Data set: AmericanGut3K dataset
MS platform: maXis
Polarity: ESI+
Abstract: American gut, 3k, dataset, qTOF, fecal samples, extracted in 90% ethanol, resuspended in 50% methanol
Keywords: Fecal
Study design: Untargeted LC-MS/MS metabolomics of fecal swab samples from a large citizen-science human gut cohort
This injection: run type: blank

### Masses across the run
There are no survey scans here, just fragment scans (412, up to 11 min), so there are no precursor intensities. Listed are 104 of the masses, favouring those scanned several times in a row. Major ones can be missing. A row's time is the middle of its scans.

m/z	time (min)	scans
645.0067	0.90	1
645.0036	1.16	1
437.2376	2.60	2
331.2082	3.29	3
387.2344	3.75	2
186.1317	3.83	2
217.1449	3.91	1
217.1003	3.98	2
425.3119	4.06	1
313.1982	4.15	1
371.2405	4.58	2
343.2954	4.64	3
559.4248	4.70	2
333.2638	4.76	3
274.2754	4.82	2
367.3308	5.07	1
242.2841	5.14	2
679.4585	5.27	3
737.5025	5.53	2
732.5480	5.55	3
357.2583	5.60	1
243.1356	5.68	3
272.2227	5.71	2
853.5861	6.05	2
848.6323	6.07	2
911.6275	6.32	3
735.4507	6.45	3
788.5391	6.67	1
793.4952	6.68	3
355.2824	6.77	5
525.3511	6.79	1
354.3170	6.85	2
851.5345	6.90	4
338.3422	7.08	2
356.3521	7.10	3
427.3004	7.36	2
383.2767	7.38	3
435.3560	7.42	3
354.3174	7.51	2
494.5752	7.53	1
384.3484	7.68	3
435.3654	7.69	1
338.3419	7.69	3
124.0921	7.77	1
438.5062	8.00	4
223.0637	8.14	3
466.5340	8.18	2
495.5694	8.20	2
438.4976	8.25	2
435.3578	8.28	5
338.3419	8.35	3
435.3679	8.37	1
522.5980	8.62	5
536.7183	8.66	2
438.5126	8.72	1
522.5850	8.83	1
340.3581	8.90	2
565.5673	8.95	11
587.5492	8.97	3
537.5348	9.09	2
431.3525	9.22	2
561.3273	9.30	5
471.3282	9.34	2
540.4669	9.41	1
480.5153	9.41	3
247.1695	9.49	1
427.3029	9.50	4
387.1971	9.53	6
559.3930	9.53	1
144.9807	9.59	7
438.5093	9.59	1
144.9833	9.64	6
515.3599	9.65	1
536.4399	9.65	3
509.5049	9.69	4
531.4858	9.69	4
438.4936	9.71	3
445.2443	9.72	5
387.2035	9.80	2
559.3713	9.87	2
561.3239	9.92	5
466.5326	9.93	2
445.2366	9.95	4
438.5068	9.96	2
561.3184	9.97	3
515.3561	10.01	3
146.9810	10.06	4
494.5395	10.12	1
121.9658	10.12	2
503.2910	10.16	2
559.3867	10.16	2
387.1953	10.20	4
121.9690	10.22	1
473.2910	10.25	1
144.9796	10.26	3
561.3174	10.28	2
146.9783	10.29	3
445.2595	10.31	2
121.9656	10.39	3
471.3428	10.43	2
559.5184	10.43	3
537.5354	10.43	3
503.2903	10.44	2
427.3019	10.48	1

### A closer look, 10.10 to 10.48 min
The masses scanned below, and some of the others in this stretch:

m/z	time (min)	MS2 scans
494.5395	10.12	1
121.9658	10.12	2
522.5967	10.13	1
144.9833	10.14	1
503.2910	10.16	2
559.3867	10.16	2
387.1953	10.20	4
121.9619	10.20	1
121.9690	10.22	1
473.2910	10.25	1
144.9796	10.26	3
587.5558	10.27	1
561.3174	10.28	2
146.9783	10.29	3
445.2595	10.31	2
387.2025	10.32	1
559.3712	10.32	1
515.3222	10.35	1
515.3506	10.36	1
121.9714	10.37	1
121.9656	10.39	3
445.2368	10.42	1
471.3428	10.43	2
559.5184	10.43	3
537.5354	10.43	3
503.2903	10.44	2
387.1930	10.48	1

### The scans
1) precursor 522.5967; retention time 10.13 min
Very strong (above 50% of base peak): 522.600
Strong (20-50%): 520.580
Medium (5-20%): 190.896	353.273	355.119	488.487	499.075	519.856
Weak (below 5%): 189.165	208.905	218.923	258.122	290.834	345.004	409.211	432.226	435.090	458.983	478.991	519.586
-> The ion is C36H76N+.

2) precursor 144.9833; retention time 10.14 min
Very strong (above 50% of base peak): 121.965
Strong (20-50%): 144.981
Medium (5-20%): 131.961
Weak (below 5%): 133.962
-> Likely inorganic or metal-containing ion. (p = 0.80)

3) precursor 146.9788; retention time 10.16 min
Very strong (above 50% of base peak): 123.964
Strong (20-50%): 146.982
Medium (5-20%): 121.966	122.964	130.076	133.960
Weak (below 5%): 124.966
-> Likely inorganic or metal-containing ion. (p = 0.80)

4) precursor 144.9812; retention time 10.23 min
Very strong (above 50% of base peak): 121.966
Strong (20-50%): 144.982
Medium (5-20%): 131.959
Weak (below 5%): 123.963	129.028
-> Likely inorganic or metal-containing ion. (p = 0.80)

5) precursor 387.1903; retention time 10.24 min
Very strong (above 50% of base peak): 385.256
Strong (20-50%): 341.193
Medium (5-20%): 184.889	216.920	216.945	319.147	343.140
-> Best ion formula, uncertain: C21H27N2O5+. A better scan would help confirm this.

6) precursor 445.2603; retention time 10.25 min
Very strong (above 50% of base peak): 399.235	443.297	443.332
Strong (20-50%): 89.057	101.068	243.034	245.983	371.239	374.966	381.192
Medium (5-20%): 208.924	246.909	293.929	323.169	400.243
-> Best ion formula, uncertain: C27H33N4O2+. A better scan would help confirm this.

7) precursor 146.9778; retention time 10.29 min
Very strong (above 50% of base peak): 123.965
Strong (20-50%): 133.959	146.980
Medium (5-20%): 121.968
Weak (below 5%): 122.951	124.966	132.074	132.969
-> Likely inorganic or metal-containing ion. (p = 0.80)

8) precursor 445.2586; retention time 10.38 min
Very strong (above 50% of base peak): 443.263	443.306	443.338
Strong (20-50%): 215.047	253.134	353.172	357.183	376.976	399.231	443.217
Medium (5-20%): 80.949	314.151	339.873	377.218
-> Best ion formula, uncertain: C27H33N4O2+. A better scan would help confirm this.

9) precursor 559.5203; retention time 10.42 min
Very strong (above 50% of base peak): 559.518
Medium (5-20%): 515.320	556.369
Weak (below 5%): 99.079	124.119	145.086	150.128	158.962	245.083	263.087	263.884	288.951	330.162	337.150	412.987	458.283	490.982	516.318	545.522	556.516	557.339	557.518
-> Best ion formula, uncertain: C34H68N2NaO2+. This ion alone may not settle the call.

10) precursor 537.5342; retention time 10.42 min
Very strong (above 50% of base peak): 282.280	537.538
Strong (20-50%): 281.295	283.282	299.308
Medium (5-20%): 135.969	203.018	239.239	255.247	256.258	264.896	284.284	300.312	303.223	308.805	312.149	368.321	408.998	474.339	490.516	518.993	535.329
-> [M+H]+ of C34H68N2O2; a weak lead is N-[2-(hexadecanoylamino)ethyl]hexadecanamide, CCCCCCCCCCCCCCCC(=O)NCCNC(=O)CCCCCCCCCCCCCCC or something close to it. (p = 0.59) Likely class: Fatty Acyls. A better scan would help confirm this.

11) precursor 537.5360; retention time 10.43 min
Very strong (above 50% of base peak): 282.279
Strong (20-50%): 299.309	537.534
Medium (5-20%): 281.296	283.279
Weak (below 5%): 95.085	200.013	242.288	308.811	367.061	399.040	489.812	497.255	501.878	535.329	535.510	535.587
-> [M+H]+ of C34H68N2O2; a weak lead is N-[2-(hexadecanoylamino)ethyl]hexadecanamide, CCCCCCCCCCCCCCCC(=O)NCCNC(=O)CCCCCCCCCCCCCCC or something close to it. (p = 0.59) Likely class: Fatty Acyls. A better scan would help confirm this.

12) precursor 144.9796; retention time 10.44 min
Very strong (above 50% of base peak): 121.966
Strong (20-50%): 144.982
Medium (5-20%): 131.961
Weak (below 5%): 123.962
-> Likely inorganic or metal-containing ion. A better scan would help confirm this. (p = 0.61)

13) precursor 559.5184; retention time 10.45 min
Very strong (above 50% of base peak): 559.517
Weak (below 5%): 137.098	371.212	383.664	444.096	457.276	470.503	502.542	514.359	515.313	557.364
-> Comes out with scan 10, and together they fit one molecule, C34H68N2O2, as [M+H]+ there and [M+Na]+ here. So this ion is probably C34H68N2NaO2+.

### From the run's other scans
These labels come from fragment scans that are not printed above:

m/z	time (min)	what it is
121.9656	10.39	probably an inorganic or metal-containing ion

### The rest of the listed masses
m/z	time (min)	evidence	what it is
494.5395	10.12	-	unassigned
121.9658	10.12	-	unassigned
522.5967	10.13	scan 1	probably C36H76N+
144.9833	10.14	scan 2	probably an inorganic or metal-containing ion
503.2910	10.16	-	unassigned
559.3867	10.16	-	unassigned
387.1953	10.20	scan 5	tentatively C21H27N2O5+
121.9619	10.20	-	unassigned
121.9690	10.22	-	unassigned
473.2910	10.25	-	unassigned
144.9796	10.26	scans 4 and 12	probably an inorganic or metal-containing ion
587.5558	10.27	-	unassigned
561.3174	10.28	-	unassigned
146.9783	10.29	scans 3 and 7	probably an inorganic or metal-containing ion
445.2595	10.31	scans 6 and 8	tentatively C27H33N4O2+
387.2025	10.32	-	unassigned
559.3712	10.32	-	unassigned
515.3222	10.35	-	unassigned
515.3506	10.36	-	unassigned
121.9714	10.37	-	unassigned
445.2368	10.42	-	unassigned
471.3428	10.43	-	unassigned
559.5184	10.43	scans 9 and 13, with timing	probably [M+Na]+ of the molecule that gives 537.5354 (tentatively N-[2-(hexadecanoylamino)ethyl]hexadecanamide or an isomer), usually a lab contaminant
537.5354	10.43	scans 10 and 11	tentatively N-[2-(hexadecanoylamino)ethyl]hexadecanamide or an isomer, C34H68N2O2 [M+H]+, usually a lab contaminant
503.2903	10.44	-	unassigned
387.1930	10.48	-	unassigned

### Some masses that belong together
- At 10.43 min, 2 masses probably come from one molecule, tentatively N-[2-(hexadecanoylamino)ethyl]hexadecanamide or an isomer (C34H68N2O2), usually a lab contaminant: 537.5354 [M+H]+ and 559.5184 [M+Na]+.